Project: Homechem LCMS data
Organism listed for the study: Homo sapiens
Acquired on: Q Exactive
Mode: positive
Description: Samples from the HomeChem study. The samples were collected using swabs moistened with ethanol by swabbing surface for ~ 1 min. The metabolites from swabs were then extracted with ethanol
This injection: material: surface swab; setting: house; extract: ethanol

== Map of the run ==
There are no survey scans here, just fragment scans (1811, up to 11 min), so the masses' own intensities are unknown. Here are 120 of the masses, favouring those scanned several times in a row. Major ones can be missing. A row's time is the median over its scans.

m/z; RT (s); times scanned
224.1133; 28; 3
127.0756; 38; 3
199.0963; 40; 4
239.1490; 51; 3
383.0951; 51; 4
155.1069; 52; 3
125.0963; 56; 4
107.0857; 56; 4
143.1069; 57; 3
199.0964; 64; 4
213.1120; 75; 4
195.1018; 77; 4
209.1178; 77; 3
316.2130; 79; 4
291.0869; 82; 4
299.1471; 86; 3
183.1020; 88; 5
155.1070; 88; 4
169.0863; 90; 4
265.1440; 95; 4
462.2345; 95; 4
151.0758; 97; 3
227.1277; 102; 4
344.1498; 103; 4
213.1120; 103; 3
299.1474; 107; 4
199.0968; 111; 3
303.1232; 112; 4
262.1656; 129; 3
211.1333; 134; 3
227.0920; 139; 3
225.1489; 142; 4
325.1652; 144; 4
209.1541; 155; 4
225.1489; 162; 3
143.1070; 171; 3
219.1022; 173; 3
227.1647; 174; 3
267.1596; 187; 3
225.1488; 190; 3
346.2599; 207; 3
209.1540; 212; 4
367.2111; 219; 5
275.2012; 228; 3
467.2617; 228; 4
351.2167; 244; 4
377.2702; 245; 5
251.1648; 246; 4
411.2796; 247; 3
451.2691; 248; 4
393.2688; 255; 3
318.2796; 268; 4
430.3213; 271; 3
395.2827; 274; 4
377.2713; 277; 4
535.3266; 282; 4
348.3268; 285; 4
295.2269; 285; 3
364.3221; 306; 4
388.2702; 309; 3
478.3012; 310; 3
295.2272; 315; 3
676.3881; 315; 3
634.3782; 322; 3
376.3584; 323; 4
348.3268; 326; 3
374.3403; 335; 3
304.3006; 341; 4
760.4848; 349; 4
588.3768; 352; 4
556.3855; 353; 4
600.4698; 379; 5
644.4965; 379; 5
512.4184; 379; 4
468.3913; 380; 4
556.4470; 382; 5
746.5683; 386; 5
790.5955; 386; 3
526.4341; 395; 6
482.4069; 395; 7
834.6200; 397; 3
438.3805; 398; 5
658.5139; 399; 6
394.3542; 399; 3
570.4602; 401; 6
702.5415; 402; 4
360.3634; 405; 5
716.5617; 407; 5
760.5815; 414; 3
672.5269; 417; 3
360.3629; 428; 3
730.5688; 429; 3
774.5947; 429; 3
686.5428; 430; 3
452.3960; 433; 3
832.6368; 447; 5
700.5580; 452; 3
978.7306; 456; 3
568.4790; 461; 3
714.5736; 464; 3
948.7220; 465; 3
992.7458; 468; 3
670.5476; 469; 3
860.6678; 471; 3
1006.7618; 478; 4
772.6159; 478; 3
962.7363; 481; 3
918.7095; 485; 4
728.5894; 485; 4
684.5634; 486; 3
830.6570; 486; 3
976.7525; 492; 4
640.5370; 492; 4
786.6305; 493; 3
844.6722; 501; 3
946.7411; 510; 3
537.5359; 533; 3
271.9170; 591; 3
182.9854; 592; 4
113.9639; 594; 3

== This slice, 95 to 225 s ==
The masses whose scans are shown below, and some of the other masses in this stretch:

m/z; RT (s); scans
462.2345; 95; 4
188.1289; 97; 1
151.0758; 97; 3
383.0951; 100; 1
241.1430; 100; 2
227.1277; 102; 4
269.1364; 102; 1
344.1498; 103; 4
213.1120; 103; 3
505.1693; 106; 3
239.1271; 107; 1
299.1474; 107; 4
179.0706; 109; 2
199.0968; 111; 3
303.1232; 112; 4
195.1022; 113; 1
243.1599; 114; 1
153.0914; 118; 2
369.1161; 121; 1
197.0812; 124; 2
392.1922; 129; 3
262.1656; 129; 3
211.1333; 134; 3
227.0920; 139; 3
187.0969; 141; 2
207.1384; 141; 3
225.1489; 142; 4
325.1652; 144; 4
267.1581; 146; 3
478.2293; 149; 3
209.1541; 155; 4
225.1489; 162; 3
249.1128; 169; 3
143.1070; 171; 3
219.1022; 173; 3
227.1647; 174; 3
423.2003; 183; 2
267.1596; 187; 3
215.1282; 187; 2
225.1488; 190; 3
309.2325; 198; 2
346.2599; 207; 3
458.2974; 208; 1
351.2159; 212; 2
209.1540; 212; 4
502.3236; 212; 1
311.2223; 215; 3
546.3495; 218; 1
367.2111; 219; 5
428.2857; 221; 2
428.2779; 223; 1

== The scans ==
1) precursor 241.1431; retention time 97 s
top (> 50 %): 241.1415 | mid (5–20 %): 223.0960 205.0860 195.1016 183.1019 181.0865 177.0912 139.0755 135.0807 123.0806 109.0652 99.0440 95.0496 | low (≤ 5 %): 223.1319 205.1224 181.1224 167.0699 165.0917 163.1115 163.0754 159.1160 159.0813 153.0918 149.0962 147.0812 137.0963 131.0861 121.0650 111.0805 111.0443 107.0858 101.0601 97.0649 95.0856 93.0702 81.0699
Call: Neutral losses: H2O to 223.1319, 2 H2O to 205.1224, C2H6O to 195.1016, C6H10O4 to 95.0856. By mass alone: 165.0917 C10H13O2+, 153.0918 C9H13O2+, 149.0962 C10H13O+, 137.0963 C9H13O+, 135.0807 C9H11O+, 123.0806 C8H11O+, 121.0650 C8H9O+, 111.0805 C7H11O+, 111.0443 C6H7O2+, 109.0652 C7H9O+, 107.0858 C8H11+, 101.0601 C5H9O2+, 99.0440 C5H7O2+, 97.0649 C6H9O+, 95.0856 C7H11+, 95.0496 C6H7O+, 93.0702 C7H9+, 81.0699 C6H9+. No formula scored well. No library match.

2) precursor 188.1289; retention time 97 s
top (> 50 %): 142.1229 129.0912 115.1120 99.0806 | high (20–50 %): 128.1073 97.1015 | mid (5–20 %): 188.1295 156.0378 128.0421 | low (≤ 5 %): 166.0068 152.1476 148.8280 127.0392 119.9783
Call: Tentatively 2-amino-4-oxononanoic acid, CCCCCC(=O)CC(N)C(=O)O (C9H17NO3, [M+H]+). Estimated probability 0.52.
Assigned peaks: 188.1295: C9H18NO3+ (precursor); 142.1229: C8H16NO+; 129.0912: C7H13O2+; 128.1073: C7H14NO+; 115.1120: C7H15O+; 99.0806: C6H11O+; 97.1015: C7H13+
Candidates for C9H17NO3 [M+H]+, with the chance of each: 2-amino-4-oxononanoic acid, CCCCCC(=O)CC(N)C(=O)O (52%); none of these (48%)

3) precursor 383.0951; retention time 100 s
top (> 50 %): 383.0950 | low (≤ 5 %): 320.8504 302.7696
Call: Ion formula probably C15H20NaO10+. A better scan would help confirm this.

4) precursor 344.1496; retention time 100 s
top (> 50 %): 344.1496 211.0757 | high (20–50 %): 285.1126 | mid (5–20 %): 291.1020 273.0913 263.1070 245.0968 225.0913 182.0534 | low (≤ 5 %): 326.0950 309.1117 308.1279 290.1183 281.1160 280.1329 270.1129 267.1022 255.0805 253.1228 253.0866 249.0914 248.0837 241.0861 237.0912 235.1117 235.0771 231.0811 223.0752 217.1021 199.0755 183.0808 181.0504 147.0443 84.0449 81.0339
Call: Ion formula probably C19H22NO5+. Estimated probability 0.84.
Assigned peaks: 344.1496: C19H22NO5+ (precursor); 291.1020: C19H15O3+; 285.1126: C17H17O4+; 273.0913: C19H13O2+; 270.1129: C16H16NO3+; 263.1070: C18H15O2+; 249.0914: C17H13O2+; 245.0968: C18H13O+; 225.0913: C15H13O2+; 211.0757: C14H11O2+

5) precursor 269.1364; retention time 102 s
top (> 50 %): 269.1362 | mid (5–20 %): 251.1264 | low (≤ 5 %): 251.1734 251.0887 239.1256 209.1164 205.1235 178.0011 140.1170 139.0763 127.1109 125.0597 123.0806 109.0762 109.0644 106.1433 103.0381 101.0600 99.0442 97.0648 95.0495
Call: Composition C12H22NaO5+; not identified further. A better scan would help confirm this. Estimated probability 0.94.
Assigned peaks: 269.1362: C12H22NaO5+ (precursor); 251.1264: C12H20NaO4+; 239.1256: C11H20NaO4+; 139.0763: C8H11O2+; 125.0597: C7H9O2+; 123.0806: C8H11O+; 109.0644: C7H9O+; 101.0600: C5H9O2+; 99.0442: C5H7O2+; 97.0648: C6H9O+; 95.0495: C6H7O+

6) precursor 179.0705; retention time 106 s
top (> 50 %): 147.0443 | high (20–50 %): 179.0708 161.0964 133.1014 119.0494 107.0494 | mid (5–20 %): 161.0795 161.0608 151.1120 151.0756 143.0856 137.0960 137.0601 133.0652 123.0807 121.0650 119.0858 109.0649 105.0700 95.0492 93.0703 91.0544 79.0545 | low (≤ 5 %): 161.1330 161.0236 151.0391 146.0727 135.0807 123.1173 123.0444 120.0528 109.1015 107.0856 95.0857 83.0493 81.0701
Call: Tentatively Methyl 4-hydroxycinnamate, COC(=O)C=Cc1ccc(O)cc1 or a related isomer (C10H10O3, [M+H]+). Estimated probability 0.54.
Assigned peaks: 179.0708: C10H11O3+ (precursor); 161.0608: C10H9O2+; 151.0756: C9H11O2+; 151.0391: C8H7O3+; 147.0443: C9H7O2+; 137.0601: C8H9O2+; 135.0807: C9H11O+; 133.0652: C9H9O+; 123.0807: C8H11O+; 121.0650: C8H9O+; 119.0494: C8H7O+; 109.0649: C7H9O+; 107.0856: C8H11+; 107.0494: C7H7O+; 105.0700: C8H9+; 95.0492: C6H7O+; 93.0703: C7H9+; 91.0544: C7H7+; 81.0701: C6H9+; 79.0545: C6H7+
Candidates for C10H10O3 [M+H]+, with the chance of each: Methyl 4-hydroxycinnamate, COC(=O)C=Cc1ccc(O)cc1 (34%); Coniferyl aldehyde, COc1cc(C=CC=O)ccc1O (7%); none of these (59%)

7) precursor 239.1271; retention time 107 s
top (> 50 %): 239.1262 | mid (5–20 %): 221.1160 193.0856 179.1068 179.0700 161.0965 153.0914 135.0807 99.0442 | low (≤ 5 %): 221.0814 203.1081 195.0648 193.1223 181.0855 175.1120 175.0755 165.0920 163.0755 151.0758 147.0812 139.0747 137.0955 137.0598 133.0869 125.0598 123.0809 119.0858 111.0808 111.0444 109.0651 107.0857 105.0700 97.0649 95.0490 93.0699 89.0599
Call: Neutral losses: H2O to 221.1160, C2H6O to 193.0856, C2H4O2 to 179.1068, CH2O2 + H2O to 175.1120. By mass alone: 151.0758 C9H11O2+, 135.0807 C9H11O+, 125.0598 C7H9O2+, 123.0809 C8H11O+, 119.0858 C9H11+, 111.0808 C7H11O+, 111.0444 C6H7O2+, 109.0651 C7H9O+, 107.0857 C8H11+, 105.0700 C8H9+, 99.0442 C5H7O2+, 97.0649 C6H9O+, 93.0699 C7H9+, 89.0599 C4H9O2+. No formula scored well. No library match.

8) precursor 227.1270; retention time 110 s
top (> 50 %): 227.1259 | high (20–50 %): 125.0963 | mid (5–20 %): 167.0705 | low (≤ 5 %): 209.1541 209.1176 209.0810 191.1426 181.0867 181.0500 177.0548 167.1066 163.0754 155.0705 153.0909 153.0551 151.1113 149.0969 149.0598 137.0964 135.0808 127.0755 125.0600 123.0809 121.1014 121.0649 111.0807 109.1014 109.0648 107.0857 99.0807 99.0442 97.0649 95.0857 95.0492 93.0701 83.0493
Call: By mass alone: 153.0551 C8H9O3+, 149.0969 C10H13O+, 135.0808 C9H11O+, 127.0755 C7H11O2+, 125.0963 C8H13O+, 125.0600 C7H9O2+, 123.0809 C8H11O+, 121.0649 C8H9O+, 111.0807 C7H11O+, 109.1014 C8H13+, 109.0648 C7H9O+, 107.0857 C8H11+, 99.0442 C5H7O2+, 93.0701 C7H9+. No formula scored well. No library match.

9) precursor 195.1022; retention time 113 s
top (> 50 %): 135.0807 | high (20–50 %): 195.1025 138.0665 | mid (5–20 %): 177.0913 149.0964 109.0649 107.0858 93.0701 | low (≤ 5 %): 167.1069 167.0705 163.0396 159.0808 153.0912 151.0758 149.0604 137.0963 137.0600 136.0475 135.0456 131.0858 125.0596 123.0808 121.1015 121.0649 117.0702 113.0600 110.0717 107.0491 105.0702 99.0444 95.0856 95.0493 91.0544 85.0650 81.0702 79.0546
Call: C11H15O3+; most likely C11H14O3 as [M+H]+. No structure assigned. Estimated probability 0.74.
Assigned peaks: 195.1025: C11H15O3+ (precursor); 177.0913: C11H13O2+; 149.0964: C10H13O+; 135.0807: C9H11O+; 131.0858: C10H11+; 113.0600: C6H9O2+; 109.0649: C7H9O+; 107.0858: C8H11+; 93.0701: C7H9+

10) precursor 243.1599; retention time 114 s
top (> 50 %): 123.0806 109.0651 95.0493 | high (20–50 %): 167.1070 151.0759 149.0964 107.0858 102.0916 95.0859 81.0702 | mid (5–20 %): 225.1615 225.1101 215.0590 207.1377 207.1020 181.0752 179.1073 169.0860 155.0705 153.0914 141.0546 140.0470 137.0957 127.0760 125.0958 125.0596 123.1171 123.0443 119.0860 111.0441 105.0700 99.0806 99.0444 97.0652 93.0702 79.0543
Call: C13H23O4+; most likely C13H22O4 as [M+H]+. No structure assigned. Estimated probability 0.80.
Assigned peaks: 207.1377: C13H19O2+; 179.1073: C11H15O2+; 169.0860: C9H13O3+; 167.1070: C10H15O2+; 155.0705: C8H11O3+; 153.0914: C9H13O2+; 149.0964: C10H13O+; 141.0546: C7H9O3+; 140.0470: C7H8O3+•; 137.0957: C9H13O+; 127.0760: C7H11O2+; 125.0958: C8H13O+; 125.0596: C7H9O2+; 123.1171: C9H15+; 123.0806: C8H11O+; 123.0443: C7H7O2+; 119.0860: C9H11+; 111.0441: C6H7O2+; 109.0651: C7H9O+; 107.0858: C8H11+; 105.0700: C8H9+; 99.0806: C6H11O+; 99.0444: C5H7O2+; 97.0652: C6H9O+; 95.0859: C7H11+; 95.0493: C6H7O+; 93.0702: C7H9+; 81.0702: C6H9+; 79.0543: C6H7+

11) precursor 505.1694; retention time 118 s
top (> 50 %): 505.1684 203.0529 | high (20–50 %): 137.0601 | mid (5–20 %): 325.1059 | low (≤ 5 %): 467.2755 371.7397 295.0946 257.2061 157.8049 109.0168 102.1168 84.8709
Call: Tentatively Hovetrichoside A, COc1cc(C(CO)C(OC2OC(CO)C(O)C(O)C2O)c2ccc(O)c(OC)c2)ccc1O or a related isomer (C23H30O11, [M+Na]+). Estimated probability 0.60. Likely class: Stilbenes.
Assigned peaks: 505.1684: C23H30NaO11+ (precursor); 325.1059: C17H18NaO5+; 203.0529: C6H12NaO6+; 137.0601: C8H9O2+

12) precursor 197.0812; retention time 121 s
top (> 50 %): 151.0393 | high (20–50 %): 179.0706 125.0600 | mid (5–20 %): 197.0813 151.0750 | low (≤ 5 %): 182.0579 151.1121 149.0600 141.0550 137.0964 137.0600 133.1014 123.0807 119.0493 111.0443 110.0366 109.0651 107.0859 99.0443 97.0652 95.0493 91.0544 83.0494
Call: Tentatively beta-Hydroxypropiovanillone, COc1cc(C(=O)CCO)ccc1O (C10H12O4, [M+H]+). Estimated probability 0.59. Likely class: Organooxygen compounds.
Assigned peaks: 197.0813: C10H13O4+ (precursor); 179.0706: C10H11O3+; 151.0750: C9H11O2+; 151.0393: C8H7O3+; 125.0600: C7H9O2+
Candidates for C10H12O4 [M+H]+, with the chance of each: beta-Hydroxypropiovanillone, COc1cc(C(=O)CCO)ccc1O (59%); 3-hydroxy-1-(3-hydroxy-4-methoxyphenyl)propan-1-one, COc1ccc(C(=O)CCO)cc1O (3%); none of these (38%)

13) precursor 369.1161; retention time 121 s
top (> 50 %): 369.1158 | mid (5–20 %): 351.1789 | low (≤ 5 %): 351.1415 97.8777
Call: Composition C15H22NaO9+; not identified further. A better scan would help confirm this.

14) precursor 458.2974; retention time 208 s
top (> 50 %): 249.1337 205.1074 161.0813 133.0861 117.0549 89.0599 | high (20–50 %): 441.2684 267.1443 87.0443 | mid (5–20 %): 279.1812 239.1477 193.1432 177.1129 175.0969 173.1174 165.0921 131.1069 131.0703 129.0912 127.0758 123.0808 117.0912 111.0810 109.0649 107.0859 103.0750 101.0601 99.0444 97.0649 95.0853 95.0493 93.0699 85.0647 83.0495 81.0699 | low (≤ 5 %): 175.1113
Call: C20H44NO10+; most likely C20H40O10 as [M+NH4]+. No structure assigned. Estimated probability 0.99.
Assigned peaks: 441.2684: C20H41O10+; 279.1812: C13H27O6+; 267.1443: C11H23O7+; 249.1337: C11H21O6+; 205.1074: C9H17O5+; 193.1432: C9H21O4+; 177.1129: C8H17O4+; 175.1113: C12H15O+; 175.0969: C8H15O4+; 173.1174: C9H17O3+; 165.0921: C10H13O2+; 161.0813: C7H13O4+; 133.0861: C6H13O3+; 131.1069: C7H15O2+; 131.0703: C6H11O3+; 129.0912: C7H13O2+; 127.0758: C7H11O2+; 123.0808: C8H11O+; 117.0912: C6H13O2+; 117.0549: C5H9O3+; 111.0810: C7H11O+; 109.0649: C7H9O+; 107.0859: C8H11+; 103.0750: C5H11O2+; 101.0601: C5H9O2+; 99.0444: C5H7O2+; 97.0649: C6H9O+; 95.0853: C7H11+; 95.0493: C6H7O+; 93.0699: C7H9+; 89.0599: C4H9O2+; 87.0443: C4H7O2+; 85.0647: C5H9O+; 83.0495: C5H7O+; 81.0699: C6H9+

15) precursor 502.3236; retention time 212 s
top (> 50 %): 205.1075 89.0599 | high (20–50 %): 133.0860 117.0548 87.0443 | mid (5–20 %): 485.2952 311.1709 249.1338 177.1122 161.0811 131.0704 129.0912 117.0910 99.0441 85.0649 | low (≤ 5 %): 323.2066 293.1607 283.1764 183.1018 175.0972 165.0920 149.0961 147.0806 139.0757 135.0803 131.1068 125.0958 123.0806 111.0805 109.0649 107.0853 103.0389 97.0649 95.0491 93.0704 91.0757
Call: C22H48NO11+; most likely C22H44O11 as [M+NH4]+. No structure assigned. Estimated probability 0.99.
Assigned peaks: 485.2952: C22H45O11+; 323.2066: C15H31O7+; 311.1709: C13H27O8+; 249.1338: C11H21O6+; 205.1075: C9H17O5+; 177.1122: C8H17O4+; 161.0811: C7H13O4+; 149.0961: C10H13O+; 133.0860: C6H13O3+; 131.0704: C6H11O3+; 129.0912: C7H13O2+; 117.0910: C6H13O2+; 117.0548: C5H9O3+; 109.0649: C7H9O+; 99.0441: C5H7O2+; 89.0599: C4H9O2+; 87.0443: C4H7O2+; 85.0649: C5H9O+
Candidates for C22H44O11 [M+NH4]+, with the chance of each: CC(C)OCCOCCOCCOCCOCCOCCOCCOCCOCCC(=O)O (7%); COC(=O)COCCOCCOCCOCCOCCOCCOCCOCCOC(C)C (5%); CCCOCCOCCOCCOCCOCCOCCOCCOCCOCCC(=O)O (4%); none of these (84%)

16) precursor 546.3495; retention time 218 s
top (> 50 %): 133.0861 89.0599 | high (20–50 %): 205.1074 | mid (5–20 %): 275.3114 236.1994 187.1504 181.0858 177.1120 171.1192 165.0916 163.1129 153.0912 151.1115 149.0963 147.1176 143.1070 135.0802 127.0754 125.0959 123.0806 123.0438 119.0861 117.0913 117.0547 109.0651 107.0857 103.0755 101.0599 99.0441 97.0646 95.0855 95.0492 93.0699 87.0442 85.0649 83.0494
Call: C24H52NO12+; most likely C24H48O12 as [M+NH4]+. No structure assigned. Estimated probability 0.91.
Assigned peaks: 205.1074: C9H17O5+; 181.0858: C10H13O3+; 177.1120: C8H17O4+; 165.0916: C10H13O2+; 163.1129: C11H15O+; 153.0912: C9H13O2+; 151.1115: C10H15O+; 149.0963: C10H13O+; 147.1176: C11H15+; 143.1070: C8H15O2+; 135.0802: C9H11O+; 133.0861: C6H13O3+; 127.0754: C7H11O2+; 125.0959: C8H13O+; 123.0806: C8H11O+; 123.0438: C7H7O2+; 119.0861: C9H11+; 117.0913: C6H13O2+; 117.0547: C5H9O3+; 109.0651: C7H9O+; 107.0857: C8H11+; 103.0755: C5H11O2+; 101.0599: C5H9O2+; 99.0441: C5H7O2+; 97.0646: C6H9O+; 95.0855: C7H11+; 95.0492: C6H7O+; 93.0699: C7H9+; 89.0599: C4H9O2+; 87.0442: C4H7O2+; 85.0649: C5H9O+; 83.0494: C5H7O+

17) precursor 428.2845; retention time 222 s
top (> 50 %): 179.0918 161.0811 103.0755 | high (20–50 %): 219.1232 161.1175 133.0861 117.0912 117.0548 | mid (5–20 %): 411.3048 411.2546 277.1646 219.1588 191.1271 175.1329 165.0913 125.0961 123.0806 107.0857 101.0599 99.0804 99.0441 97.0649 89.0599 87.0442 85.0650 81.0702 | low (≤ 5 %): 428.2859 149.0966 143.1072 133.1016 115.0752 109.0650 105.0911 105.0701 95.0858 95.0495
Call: C19H42NO9+; most likely C19H38O9 as [M+NH4]+. No structure assigned. Estimated probability 0.92.
Assigned peaks: 428.2859: C19H42NO9+ (precursor); 219.1588: C11H23O4+; 219.1232: C10H19O5+; 179.0918: C7H15O5+; 175.1329: C9H19O3+; 165.0913: C10H13O2+; 161.1175: C8H17O3+; 161.0811: C7H13O4+; 149.0966: C10H13O+; 143.1072: C8H15O2+; 133.1016: C10H13+; 133.0861: C6H13O3+; 125.0961: C8H13O+; 123.0806: C8H11O+; 117.0912: C6H13O2+; 117.0548: C5H9O3+; 115.0752: C6H11O2+; 109.0650: C7H9O+; 107.0857: C8H11+; 105.0911: C5H13O2+; 105.0701: C8H9+; 103.0755: C5H11O2+; 101.0599: C5H9O2+; 99.0804: C6H11O+; 99.0441: C5H7O2+; 97.0649: C6H9O+; 95.0858: C7H11+; 95.0495: C6H7O+; 89.0599: C4H9O2+; 87.0442: C4H7O2+; 85.0650: C5H9O+; 81.0702: C6H9+

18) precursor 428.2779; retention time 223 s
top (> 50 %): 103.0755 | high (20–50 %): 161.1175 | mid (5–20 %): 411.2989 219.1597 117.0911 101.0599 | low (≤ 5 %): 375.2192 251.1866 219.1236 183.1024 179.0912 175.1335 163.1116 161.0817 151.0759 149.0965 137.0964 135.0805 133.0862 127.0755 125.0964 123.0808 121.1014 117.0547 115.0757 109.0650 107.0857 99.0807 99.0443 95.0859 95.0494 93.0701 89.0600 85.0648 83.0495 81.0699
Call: Candidate ion formulas, none certain: C19H43NO7P+, score 0.69. The first would be C19H42NO7P as [M+H]+. Under C19H43NO7P+: fragments: 219.1597 C11H23O4+, 161.1175 C8H17O3+, 161.0817 C7H13O4+, 117.0911 C6H13O2+, 103.0755 C5H11O2+, 101.0599 C5H9O2+. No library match.

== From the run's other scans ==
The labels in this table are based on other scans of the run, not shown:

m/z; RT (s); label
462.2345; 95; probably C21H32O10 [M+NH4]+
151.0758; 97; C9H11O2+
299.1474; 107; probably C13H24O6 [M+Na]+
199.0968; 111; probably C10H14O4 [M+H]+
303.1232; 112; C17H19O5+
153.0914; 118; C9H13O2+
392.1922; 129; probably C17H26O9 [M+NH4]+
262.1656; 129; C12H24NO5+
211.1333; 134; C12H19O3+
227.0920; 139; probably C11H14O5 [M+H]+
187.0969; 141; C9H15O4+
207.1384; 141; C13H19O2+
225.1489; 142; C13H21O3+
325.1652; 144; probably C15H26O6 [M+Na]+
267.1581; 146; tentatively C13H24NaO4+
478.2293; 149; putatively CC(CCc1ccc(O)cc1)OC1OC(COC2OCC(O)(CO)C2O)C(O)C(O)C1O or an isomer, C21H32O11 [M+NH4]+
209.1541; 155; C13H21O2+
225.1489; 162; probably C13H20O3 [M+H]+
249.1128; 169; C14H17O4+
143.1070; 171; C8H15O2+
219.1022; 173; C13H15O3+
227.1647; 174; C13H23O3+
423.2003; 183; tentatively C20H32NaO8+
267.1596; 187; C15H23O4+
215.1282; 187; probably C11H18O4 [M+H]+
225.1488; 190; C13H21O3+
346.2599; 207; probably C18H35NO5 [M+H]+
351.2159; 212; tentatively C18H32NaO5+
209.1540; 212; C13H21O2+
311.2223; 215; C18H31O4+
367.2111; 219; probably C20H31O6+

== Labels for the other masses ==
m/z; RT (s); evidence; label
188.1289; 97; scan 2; tentatively 2-amino-4-oxononanoic acid, C9H17NO3 [M+H]+
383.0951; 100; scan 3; tentatively C15H20NaO10+
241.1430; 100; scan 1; unlabelled
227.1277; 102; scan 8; unlabelled
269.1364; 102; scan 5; probably C12H22NaO5+
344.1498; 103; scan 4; tentatively C19H22NO5+
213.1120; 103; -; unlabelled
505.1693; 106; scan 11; tentatively Hovetrichoside A or an isomer, C23H30O11 [M+Na]+
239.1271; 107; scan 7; unlabelled
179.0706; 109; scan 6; tentatively Methyl 4-hydroxycinnamate or an isomer, C10H10O3 [M+H]+
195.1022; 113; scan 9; probably C11H14O3 [M+H]+
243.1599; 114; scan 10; probably C13H22O4 [M+H]+
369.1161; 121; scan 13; probably C15H22NaO9+
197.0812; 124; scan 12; tentatively beta-Hydroxypropiovanillone, C10H12O4 [M+H]+
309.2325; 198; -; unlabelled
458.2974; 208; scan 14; probably C20H40O10 [M+NH4]+
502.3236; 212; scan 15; probably C22H44O11 [M+NH4]+
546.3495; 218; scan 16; probably C24H48O12 [M+NH4]+
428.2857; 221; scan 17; probably C19H38O9 [M+NH4]+, in a PEG-type series, so probably a contaminant
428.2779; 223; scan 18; unlabelled